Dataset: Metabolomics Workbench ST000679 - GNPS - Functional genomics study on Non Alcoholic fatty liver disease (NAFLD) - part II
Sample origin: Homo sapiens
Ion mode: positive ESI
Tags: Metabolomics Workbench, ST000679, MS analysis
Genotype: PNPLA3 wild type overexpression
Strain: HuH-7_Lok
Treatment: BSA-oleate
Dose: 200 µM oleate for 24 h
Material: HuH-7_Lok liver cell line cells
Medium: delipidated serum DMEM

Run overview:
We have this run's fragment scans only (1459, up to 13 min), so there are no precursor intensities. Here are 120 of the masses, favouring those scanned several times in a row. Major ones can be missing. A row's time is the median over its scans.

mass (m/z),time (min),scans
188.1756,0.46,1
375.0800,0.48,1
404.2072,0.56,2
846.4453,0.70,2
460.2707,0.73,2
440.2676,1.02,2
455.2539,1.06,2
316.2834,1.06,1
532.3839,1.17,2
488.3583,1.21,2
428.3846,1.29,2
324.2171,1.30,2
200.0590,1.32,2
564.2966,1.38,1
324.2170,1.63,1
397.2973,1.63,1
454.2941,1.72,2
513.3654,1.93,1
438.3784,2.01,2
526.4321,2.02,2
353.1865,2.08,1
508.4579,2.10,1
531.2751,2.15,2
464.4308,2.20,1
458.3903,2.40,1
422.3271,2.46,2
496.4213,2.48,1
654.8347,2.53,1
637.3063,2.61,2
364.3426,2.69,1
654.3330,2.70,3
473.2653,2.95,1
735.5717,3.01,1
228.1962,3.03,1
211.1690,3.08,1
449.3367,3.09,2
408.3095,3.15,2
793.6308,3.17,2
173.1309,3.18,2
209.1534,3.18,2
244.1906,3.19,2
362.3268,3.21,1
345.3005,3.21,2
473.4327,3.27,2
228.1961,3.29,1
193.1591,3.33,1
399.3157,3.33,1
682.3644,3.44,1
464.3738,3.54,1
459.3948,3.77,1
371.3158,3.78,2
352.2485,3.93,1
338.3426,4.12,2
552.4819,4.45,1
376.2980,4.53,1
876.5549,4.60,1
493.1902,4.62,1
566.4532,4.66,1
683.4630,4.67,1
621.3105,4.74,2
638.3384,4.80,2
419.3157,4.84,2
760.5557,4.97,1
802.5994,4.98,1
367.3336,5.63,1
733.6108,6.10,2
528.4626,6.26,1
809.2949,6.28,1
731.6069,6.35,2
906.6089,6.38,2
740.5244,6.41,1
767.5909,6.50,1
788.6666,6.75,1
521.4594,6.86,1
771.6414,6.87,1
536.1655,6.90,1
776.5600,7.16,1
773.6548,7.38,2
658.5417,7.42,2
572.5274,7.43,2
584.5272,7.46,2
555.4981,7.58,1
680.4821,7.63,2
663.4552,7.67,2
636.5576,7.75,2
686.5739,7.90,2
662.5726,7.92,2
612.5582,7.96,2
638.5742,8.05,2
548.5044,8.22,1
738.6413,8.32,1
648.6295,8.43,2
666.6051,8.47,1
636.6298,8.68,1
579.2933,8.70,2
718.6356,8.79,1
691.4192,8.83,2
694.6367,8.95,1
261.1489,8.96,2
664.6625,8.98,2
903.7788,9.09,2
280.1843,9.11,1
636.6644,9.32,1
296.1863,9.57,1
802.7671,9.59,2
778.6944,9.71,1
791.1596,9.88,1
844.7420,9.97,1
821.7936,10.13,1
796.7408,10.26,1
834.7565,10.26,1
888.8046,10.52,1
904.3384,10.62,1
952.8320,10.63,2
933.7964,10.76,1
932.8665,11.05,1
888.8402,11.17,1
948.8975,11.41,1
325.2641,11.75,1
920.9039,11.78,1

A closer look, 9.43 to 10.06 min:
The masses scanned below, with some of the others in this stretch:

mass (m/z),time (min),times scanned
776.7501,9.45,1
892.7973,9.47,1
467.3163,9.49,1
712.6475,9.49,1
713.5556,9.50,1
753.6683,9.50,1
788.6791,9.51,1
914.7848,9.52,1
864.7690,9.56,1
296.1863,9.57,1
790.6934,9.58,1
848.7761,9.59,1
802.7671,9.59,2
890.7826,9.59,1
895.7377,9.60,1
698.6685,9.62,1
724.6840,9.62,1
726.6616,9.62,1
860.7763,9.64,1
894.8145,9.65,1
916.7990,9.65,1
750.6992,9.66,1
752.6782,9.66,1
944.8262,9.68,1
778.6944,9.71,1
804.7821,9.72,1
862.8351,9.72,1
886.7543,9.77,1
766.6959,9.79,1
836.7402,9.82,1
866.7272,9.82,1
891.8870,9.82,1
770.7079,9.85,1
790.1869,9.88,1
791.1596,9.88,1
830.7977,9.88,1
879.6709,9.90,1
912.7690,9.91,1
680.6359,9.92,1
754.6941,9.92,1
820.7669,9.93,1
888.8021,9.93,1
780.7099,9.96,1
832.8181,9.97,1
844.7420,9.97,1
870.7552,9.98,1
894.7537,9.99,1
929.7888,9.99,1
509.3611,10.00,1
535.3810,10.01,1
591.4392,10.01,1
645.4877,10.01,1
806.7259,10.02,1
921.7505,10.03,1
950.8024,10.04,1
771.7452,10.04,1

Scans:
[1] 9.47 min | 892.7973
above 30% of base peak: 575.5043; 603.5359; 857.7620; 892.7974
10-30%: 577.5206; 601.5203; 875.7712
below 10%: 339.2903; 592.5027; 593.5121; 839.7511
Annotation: C55H106NO7+; most likely C55H102O7 as [M+NH4]+. No structure assigned. Confidence 0.98. Class: Glycerolipids.
Peak assignments:
  339.2903 C21H39O3+
  575.5043 C37H67O4+
  577.5206 C37H69O4+
  593.5121 C37H69O5+
  603.5359 C39H71O4+
  839.7511 C55H99O5+
  857.7620 C55H101O6+
  875.7712 C55H103O7+
  892.7974 C55H106NO7+ precursor

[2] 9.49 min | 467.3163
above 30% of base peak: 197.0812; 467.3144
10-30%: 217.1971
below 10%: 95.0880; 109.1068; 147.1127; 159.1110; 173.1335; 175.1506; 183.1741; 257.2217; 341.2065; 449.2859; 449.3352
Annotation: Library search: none. No formula scored well. By mass alone: 173.1335 C13H17+, 147.1127 C6H15N2O2+.

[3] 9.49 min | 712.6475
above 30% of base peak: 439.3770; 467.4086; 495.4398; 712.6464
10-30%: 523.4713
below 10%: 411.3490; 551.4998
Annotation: Lipid: TG 40:0 (C43H82O6, [M+NH4]+).
Peak assignments:
  411.3490 C25H47O4+
  439.3770 C27H51O4+
  467.4086 C29H55O4+
  495.4398 C31H59O4+
  523.4713 C33H63O4+
  712.6464 C43H86NO6+ precursor

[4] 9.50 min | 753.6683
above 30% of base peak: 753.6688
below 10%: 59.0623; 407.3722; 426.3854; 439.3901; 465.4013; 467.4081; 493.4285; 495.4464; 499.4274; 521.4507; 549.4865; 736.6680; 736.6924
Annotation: Best ion formula, uncertain: C45H89N2O6+. This ion alone may not settle the call.

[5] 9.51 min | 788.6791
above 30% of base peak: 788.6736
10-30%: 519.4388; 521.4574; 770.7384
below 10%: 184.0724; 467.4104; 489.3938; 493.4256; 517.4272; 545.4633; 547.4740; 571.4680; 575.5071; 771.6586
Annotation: The ion is best explained as C49H90NO6+.
Peak assignments:
  467.4104 C29H55O4+
  489.3938 C31H53O4+
  493.4256 C31H57O4+
  517.4272 C33H57O4+
  519.4388 C33H59O4+
  521.4574 C33H61O4+
  547.4740 C35H63O4+
  788.6736 C49H90NO6+ precursor

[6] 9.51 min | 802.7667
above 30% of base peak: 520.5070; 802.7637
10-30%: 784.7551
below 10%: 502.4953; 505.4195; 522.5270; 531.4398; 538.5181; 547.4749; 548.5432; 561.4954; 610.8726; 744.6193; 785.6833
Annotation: C52H100NO4+; most likely C52H99NO4 as [M+H]+. No structure assigned. This scan alone may not settle the call. Confidence 0.72.
Peak assignments:
  520.5070 C34H66NO2+
  522.5270 C34H68NO2+
  538.5181 C34H68NO3+
  547.4749 C35H63O4+
  548.5432 C36H70NO2+
  784.7551 C52H98NO3+
  802.7637 C52H100NO4+ precursor
Candidates for C52H99NO4 [M+H]+, with the chance of each:
  CCCCCCCCC=CCCCCCCCC(=O)OCC(NC(=O)CCCCCCCCCCCCCCC)C(O)C=CCCCCCCCCCCCCC: 27%
  CCCCCCCCC=CCCCCCCCC(=O)NC(COC(=O)CCCCCCCCCCCCCCC)C(O)C=CCCCCCCCCCCCCC: 4%
  something else: 69%

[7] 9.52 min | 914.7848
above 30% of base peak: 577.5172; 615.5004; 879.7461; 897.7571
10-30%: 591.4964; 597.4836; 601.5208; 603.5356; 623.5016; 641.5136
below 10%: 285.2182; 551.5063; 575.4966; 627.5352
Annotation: Best ion formula, uncertain: C57H104NO7+.
Peak assignments:
  577.5172 C37H69O4+
  591.4964 C37H67O5+
  601.5208 C39H69O4+
  603.5356 C39H71O4+
  615.5004 C39H67O5+
  627.5352 C41H71O4+
  641.5136 C41H69O5+
  879.7461 C57H99O6+
  897.7571 C57H101O7+

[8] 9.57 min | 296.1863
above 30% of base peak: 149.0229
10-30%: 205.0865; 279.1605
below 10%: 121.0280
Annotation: [M+NH4]+ of C16H22O4; probably Dibutyl phthalate, CCCCOC(=O)c1ccccc1C(=O)OCCCC or a near isomer. Confidence 0.83. Class: Benzene and substituted derivatives. This scan alone may not settle the call.
Peak assignments:
  149.0229 C8H5O3+
  279.1605 C16H23O4+

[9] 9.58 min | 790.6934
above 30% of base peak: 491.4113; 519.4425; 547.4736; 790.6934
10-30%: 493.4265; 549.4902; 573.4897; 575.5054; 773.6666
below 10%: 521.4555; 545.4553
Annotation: [M+NH4]+ of TG 46:3, C49H88O6 (rule-based lipid annotation).
Peak assignments:
  491.4113 C31H55O4+
  493.4265 C31H57O4+
  519.4425 C33H59O4+
  545.4553 C35H61O4+
  547.4736 C35H63O4+
  549.4902 C35H65O4+
  573.4897 C37H65O4+
  575.5054 C37H67O4+
  773.6666 C49H89O6+
  790.6934 C49H92NO6+ precursor

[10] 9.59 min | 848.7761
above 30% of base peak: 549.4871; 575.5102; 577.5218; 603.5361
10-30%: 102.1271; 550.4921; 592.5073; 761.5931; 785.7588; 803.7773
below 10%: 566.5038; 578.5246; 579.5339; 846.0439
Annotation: Best ion formula, uncertain: C53H102NO6+. Confidence 0.83. Class: Glycerolipids.
Peak assignments:
  549.4871 C35H65O4+
  577.5218 C37H69O4+
  579.5339 C37H71O4+
  592.5073 C37H68O5+•
  603.5361 C39H71O4+

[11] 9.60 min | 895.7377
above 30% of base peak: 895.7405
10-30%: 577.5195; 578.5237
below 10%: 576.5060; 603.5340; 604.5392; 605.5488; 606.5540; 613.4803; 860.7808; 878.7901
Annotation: Best ion formula, uncertain: C55H100NaO7+.

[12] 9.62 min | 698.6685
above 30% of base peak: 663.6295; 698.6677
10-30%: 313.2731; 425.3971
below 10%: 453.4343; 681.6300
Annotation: The fragments point to diacylglycerol: DG 16:0_24:0, C43H84O5, [M+NH4]+.
Peak assignments:
  313.2731 C19H37O3+
  425.3971 C27H53O3+
  663.6295 C43H83O4+
  698.6677 C43H88NO5+ precursor

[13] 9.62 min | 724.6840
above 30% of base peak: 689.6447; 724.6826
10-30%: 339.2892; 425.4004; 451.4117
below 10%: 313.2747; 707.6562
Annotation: DG 42:1, C45H86O5, [M+NH4]+; diacylglycerol by its class-specific fragments.
Peak assignments:
  313.2747 C19H37O3+
  339.2892 C21H39O3+
  425.4004 C27H53O3+
  689.6447 C45H85O4+
  707.6562 C45H87O5+
  724.6826 C45H90NO5+ precursor

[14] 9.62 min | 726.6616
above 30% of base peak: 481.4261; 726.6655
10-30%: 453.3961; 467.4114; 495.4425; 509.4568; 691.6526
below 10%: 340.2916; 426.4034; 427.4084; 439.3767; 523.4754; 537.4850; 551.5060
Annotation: [M+NH4]+ of TG 41:0, C44H84O6 (rule-based lipid annotation).
Peak assignments:
  439.3767 C27H51O4+
  453.3961 C28H53O4+
  467.4114 C29H55O4+
  481.4261 C30H57O4+
  495.4425 C31H59O4+
  509.4568 C32H61O4+
  523.4754 C33H63O4+
  537.4850 C34H65O4+
  551.5060 C35H67O4+
  726.6655 C44H88NO6+ precursor

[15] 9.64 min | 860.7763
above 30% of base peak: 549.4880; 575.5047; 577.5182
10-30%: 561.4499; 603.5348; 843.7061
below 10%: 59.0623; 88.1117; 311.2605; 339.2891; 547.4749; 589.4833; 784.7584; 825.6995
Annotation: triacylglycerol; TG 51:3; C54H98O6; [M+NH4]+.
Peak assignments:
  88.1117 C5H14N+
  339.2891 C21H39O3+
  547.4749 C35H63O4+
  549.4880 C35H65O4+
  561.4499 C35H61O5+
  575.5047 C37H67O4+
  577.5182 C37H69O4+
  589.4833 C37H65O5+
  603.5348 C39H71O4+
  784.7584 C52H98NO3+

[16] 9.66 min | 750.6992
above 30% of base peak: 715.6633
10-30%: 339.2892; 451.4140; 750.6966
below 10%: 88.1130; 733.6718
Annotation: C47H92NO5+; most likely C47H88O5 as [M+NH4]+. No structure assigned. Confidence 1.00. Class: Glycerolipids.
Peak assignments:
  339.2892 C21H39O3+
  451.4140 C29H55O3+
  715.6633 C47H87O4+
  733.6718 C47H89O5+
  750.6966 C47H92NO5+ precursor

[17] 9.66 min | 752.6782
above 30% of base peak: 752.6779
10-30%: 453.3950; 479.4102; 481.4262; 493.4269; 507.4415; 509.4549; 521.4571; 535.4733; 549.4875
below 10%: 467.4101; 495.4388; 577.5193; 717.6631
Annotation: Ion formula C46H90NO6+; adduct and structure open. Confidence 1.00. Class: Glycerolipids.
Peak assignments:
  453.3950 C28H53O4+
  467.4101 C29H55O4+
  479.4102 C30H55O4+
  481.4262 C30H57O4+
  493.4269 C31H57O4+
  495.4388 C31H59O4+
  507.4415 C32H59O4+
  509.4549 C32H61O4+
  521.4571 C33H61O4+
  535.4733 C34H63O4+
  549.4875 C35H65O4+
  577.5193 C37H69O4+
  717.6631 C46H87NO4+•
  752.6779 C46H90NO6+ precursor

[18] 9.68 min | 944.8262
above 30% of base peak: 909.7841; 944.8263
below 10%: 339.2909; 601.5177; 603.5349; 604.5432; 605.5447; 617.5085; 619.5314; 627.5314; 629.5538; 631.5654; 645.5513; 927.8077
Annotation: Ion formula C59H110NO7+; adduct and structure open.

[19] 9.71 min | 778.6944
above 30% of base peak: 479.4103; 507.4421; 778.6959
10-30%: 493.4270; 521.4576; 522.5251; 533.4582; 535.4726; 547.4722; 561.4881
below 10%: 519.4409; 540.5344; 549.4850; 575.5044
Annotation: Ion formula C48H92NO6+; adduct and structure open. Confidence 1.00. Class: Glycerolipids.
Peak assignments:
  479.4103 C30H55O4+
  493.4270 C31H57O4+
  507.4421 C32H59O4+
  519.4409 C33H59O4+
  521.4576 C33H61O4+
  522.5251 C34H68NO2+
  533.4582 C34H61O4+
  535.4726 C34H63O4+
  540.5344 C34H70NO3+
  547.4722 C35H63O4+
  549.4850 C35H65O4+
  561.4881 C36H65O4+
  575.5044 C37H67O4+
  778.6959 C48H92NO6+ precursor

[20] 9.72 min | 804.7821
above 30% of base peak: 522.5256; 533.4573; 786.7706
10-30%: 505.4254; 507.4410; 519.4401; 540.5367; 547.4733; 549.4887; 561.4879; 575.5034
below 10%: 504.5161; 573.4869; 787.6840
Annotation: Best ion formula, uncertain: C52H102NO4+. Confidence 0.53.
Peak assignments:
  504.5161 C34H66NO+
  507.4410 C32H59O4+
  522.5256 C34H68NO2+
  540.5367 C34H70NO3+
  549.4887 C35H65O4+
  786.7706 C52H100NO3+
Candidates for C52H101NO4 [M+H]+, with the chance of each:
  CCCCCCCCC=CCCCCCCCC(=O)OCC(NC(=O)CCCCCCCCCCCCCCC)C(O)CCCCCCCCCCCCCCC (in silico): 14%
  something else: 86%

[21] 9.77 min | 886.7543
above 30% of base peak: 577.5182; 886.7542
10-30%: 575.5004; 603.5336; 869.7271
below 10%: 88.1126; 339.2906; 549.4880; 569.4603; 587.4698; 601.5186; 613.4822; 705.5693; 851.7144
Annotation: Best ion formula, uncertain: C55H100NO7+.
Peak assignments:
  339.2906 C21H39O3+
  549.4880 C35H65O4+
  575.5004 C37H67O4+
  577.5182 C37H69O4+
  587.4698 C37H63O5+
  601.5186 C39H69O4+
  603.5336 C39H71O4+
  613.4822 C39H65O5+
  705.5693 C43H77O7+
  851.7144 C55H95O6+
  869.7271 C55H97O7+
  886.7542 C55H100NO7+ precursor

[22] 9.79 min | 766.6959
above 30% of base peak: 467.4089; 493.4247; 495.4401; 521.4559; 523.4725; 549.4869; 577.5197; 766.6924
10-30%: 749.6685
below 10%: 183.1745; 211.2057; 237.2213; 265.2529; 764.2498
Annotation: Level 3: TG 44:1 | C47H88O6 | [M+NH4]+.
Peak assignments:
  183.1745 C12H23O+
  211.2057 C14H27O+
  467.4089 C29H55O4+
  493.4247 C31H57O4+
  495.4401 C31H59O4+
  521.4559 C33H61O4+
  523.4725 C33H63O4+
  549.4869 C35H65O4+
  577.5197 C37H69O4+
  749.6685 C47H89O6+
  766.6924 C47H92NO6+ precursor

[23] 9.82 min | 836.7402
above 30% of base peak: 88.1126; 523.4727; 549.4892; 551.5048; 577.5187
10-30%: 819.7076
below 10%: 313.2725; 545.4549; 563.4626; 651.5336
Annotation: Best ion formula, uncertain: C51H98NO7+. Confidence 0.67.
Peak assignments:
  313.2725 C19H37O3+
  523.4727 C33H63O4+
  549.4892 C35H65O4+
  551.5048 C35H67O4+
  577.5187 C37H69O4+
  819.7076 C51H95O7+

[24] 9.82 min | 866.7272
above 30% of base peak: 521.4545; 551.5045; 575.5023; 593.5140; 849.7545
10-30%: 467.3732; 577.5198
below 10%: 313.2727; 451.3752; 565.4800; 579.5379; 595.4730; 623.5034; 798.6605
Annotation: Lipid: TG 52:7 (C55H92O6, [M+NH4]+). Only the total of carbons and double bonds is known.
Peak assignments:
  313.2727 C19H37O3+
  467.3732 C28H51O5+
  521.4545 C33H61O4+
  551.5045 C35H67O4+
  565.4800 C35H65O5+
  575.5023 C37H67O4+
  577.5198 C37H69O4+
  593.5140 C37H69O5+
  595.4730 C39H63O4+
  623.5034 C41H67O4+
  798.6605 C50H88NO6+

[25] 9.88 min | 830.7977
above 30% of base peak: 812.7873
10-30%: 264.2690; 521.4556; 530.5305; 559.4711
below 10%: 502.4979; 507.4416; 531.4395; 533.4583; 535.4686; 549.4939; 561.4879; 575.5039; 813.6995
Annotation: C54H104NO4+; most likely C54H103NO4 as [M+H]+. No structure assigned. Confidence 0.75.
Peak assignments:
  264.2690 C18H34N+
  502.4979 C34H64NO+
  507.4416 C32H59O4+
  521.4556 C33H61O4+
  530.5305 C36H68NO+
  533.4583 C34H61O4+
  561.4879 C36H65O4+
  575.5039 C37H67O4+
  812.7873 C54H102NO3+
Candidates for C54H103NO4 [M+H]+, with the chance of each:
  CCCCCCCCC=CCCCCCCCC(=O)OCC(NC(=O)CCCCCCCCCCCCCCCCC)C(O)C=CCCCCCCCCCCCCC (in silico): 15%
  something else: 85%

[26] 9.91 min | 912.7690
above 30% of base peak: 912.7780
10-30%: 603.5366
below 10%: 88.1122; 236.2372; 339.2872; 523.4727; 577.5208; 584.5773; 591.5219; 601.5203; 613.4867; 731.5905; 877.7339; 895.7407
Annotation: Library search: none. No formula scored well. Precursor loses NH3 to 895.7407. By mass alone: 88.1122 C5H14N+.

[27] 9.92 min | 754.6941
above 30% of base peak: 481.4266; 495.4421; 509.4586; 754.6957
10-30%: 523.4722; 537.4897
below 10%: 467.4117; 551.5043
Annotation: Lipid: TG 43:0 (C46H88O6, [M+NH4]+).
Peak assignments:
  467.4117 C29H55O4+
  481.4266 C30H57O4+
  495.4421 C31H59O4+
  509.4586 C32H61O4+
  523.4722 C33H63O4+
  537.4897 C34H65O4+
  551.5043 C35H67O4+
  754.6957 C46H92NO6+ precursor

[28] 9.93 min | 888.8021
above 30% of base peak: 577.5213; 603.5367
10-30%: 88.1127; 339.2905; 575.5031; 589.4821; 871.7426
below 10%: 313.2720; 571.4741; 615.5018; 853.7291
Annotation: Ion formula C56H106NO6+; adduct and structure open. Confidence 0.91.
Peak assignments:
  339.2905 C21H39O3+
  575.5031 C37H67O4+
  577.5213 C37H69O4+
  589.4821 C37H65O5+
  603.5367 C39H71O4+

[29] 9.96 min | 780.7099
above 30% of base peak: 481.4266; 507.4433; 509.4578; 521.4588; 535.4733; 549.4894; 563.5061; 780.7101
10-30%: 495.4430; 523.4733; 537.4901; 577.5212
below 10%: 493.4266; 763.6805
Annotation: [M+NH4]+ of TG 45:1, C48H90O6 (rule-based lipid annotation).
Peak assignments:
  481.4266 C30H57O4+
  493.4266 C31H57O4+
  495.4430 C31H59O4+
  507.4433 C32H59O4+
  509.4578 C32H61O4+
  521.4588 C33H61O4+
  523.4733 C33H63O4+
  535.4733 C34H63O4+
  537.4901 C34H65O4+
  549.4894 C35H65O4+
  563.5061 C36H67O4+
  577.5212 C37H69O4+
  763.6805 C48H91O6+
  780.7101 C48H94NO6+ precursor

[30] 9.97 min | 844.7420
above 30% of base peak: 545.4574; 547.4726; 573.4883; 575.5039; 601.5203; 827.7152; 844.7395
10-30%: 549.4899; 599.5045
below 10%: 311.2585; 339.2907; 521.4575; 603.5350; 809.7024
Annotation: Level 3: TG 50:4 | C53H94O6 | [M+NH4]+.
Peak assignments:
  311.2585 C19H35O3+
  339.2907 C21H39O3+
  521.4575 C33H61O4+
  545.4574 C35H61O4+
  547.4726 C35H63O4+
  549.4899 C35H65O4+
  573.4883 C37H65O4+
  575.5039 C37H67O4+
  599.5045 C39H67O4+
  601.5203 C39H69O4+
  603.5350 C39H71O4+
  809.7024 C53H93O5+
  827.7152 C53H95O6+
  844.7395 C53H98NO6+ precursor

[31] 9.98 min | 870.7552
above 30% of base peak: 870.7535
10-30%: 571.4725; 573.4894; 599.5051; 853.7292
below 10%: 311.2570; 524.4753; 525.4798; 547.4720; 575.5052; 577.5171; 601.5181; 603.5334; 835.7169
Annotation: triacylglycerol; TG 52:5; C55H96O6; [M+NH4]+.
Peak assignments:
  311.2570 C19H35O3+
  547.4720 C35H63O4+
  571.4725 C37H63O4+
  573.4894 C37H65O4+
  575.5052 C37H67O4+
  577.5171 C37H69O4+
  599.5051 C39H67O4+
  601.5181 C39H69O4+
  603.5334 C39H71O4+
  835.7169 C55H95O5+
  853.7292 C55H97O6+
  870.7535 C55H100NO6+ precursor

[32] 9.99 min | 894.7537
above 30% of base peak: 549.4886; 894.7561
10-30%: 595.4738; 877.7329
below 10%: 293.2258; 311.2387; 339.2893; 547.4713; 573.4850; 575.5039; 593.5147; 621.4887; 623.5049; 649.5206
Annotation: [M+NH4]+ of TG 54:7, C57H96O6 (rule-based lipid annotation).
Peak assignments:
  311.2387 C22H31O+
  547.4713 C35H63O4+
  549.4886 C35H65O4+
  573.4850 C37H65O4+
  575.5039 C37H67O4+
  595.4738 C39H63O4+
  621.4887 C41H65O4+
  623.5049 C41H67O4+
  649.5206 C43H69O4+
  877.7329 C57H97O6+
  894.7561 C57H100NO6+ precursor

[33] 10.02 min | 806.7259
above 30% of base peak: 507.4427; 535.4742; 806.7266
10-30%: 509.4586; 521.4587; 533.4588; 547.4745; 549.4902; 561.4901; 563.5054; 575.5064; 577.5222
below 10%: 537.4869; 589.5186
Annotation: Lipid: TG 47:2 (C50H92O6, [M+NH4]+).
Peak assignments:
  507.4427 C32H59O4+
  509.4586 C32H61O4+
  521.4587 C33H61O4+
  533.4588 C34H61O4+
  535.4742 C34H63O4+
  537.4869 C34H65O4+
  547.4745 C35H63O4+
  549.4902 C35H65O4+
  561.4901 C36H65O4+
  563.5054 C36H67O4+
  575.5064 C37H67O4+
  577.5222 C37H69O4+
  589.5186 C38H69O4+
  806.7266 C50H96NO6+ precursor

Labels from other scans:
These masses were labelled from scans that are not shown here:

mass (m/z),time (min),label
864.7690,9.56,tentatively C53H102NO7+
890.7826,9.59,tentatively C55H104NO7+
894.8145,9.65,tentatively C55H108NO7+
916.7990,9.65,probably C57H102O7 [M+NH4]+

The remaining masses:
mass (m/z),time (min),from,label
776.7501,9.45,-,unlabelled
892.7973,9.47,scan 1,probably C55H102O7 [M+NH4]+
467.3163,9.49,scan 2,unlabelled
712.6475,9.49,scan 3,"TG 40:0, C43H82O6 [M+NH4]+"
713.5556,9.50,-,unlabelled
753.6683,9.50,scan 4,tentatively C45H89N2O6+
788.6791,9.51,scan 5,C49H90NO6+
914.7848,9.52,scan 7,tentatively C57H104NO7+
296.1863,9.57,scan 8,"likely Dibutyl phthalate or an isomer, C16H22O4 [M+NH4]+, usually a lab contaminant"
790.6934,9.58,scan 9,"TG 46:3, C49H88O6 [M+NH4]+"
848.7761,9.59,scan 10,tentatively C53H102NO6+
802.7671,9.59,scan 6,probably C52H99NO4 [M+H]+
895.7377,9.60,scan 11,tentatively C55H100NaO7+
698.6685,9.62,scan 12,"DG 16:0_24:0, C43H84O5 [M+NH4]+"
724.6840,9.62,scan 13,"DG 42:1, C45H86O5 [M+NH4]+"
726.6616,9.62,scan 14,"TG 41:0, C44H84O6 [M+NH4]+"
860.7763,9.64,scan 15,"TG 51:3, C54H98O6 [M+NH4]+"
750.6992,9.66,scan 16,probably C47H88O5 [M+NH4]+
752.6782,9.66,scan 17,C46H90NO6+
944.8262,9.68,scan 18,probably C59H110NO7+
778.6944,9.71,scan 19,C48H92NO6+
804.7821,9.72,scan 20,tentatively C52H102NO4+
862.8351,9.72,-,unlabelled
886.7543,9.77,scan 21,tentatively C55H100NO7+
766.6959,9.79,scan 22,"TG 44:1, C47H88O6 [M+NH4]+"
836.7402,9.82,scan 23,tentatively C51H98NO7+
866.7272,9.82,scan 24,"TG 52:7, C55H92O6 [M+NH4]+"
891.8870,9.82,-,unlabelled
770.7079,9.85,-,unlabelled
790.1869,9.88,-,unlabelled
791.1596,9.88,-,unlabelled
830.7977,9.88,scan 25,probably C54H103NO4 [M+H]+
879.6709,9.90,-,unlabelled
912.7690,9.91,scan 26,unlabelled
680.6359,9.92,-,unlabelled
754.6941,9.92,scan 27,"TG 43:0, C46H88O6 [M+NH4]+"
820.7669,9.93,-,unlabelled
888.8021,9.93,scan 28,C56H106NO6+
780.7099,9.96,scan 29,"TG 45:1, C48H90O6 [M+NH4]+"
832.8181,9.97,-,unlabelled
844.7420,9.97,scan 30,"TG 50:4, C53H94O6 [M+NH4]+"
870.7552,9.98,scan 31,"TG 52:5, C55H96O6 [M+NH4]+"
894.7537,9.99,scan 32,"TG 54:7, C57H96O6 [M+NH4]+"
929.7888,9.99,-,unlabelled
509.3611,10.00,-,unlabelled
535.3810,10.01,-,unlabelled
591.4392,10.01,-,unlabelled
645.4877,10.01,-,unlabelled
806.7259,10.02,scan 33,"TG 47:2, C50H92O6 [M+NH4]+"
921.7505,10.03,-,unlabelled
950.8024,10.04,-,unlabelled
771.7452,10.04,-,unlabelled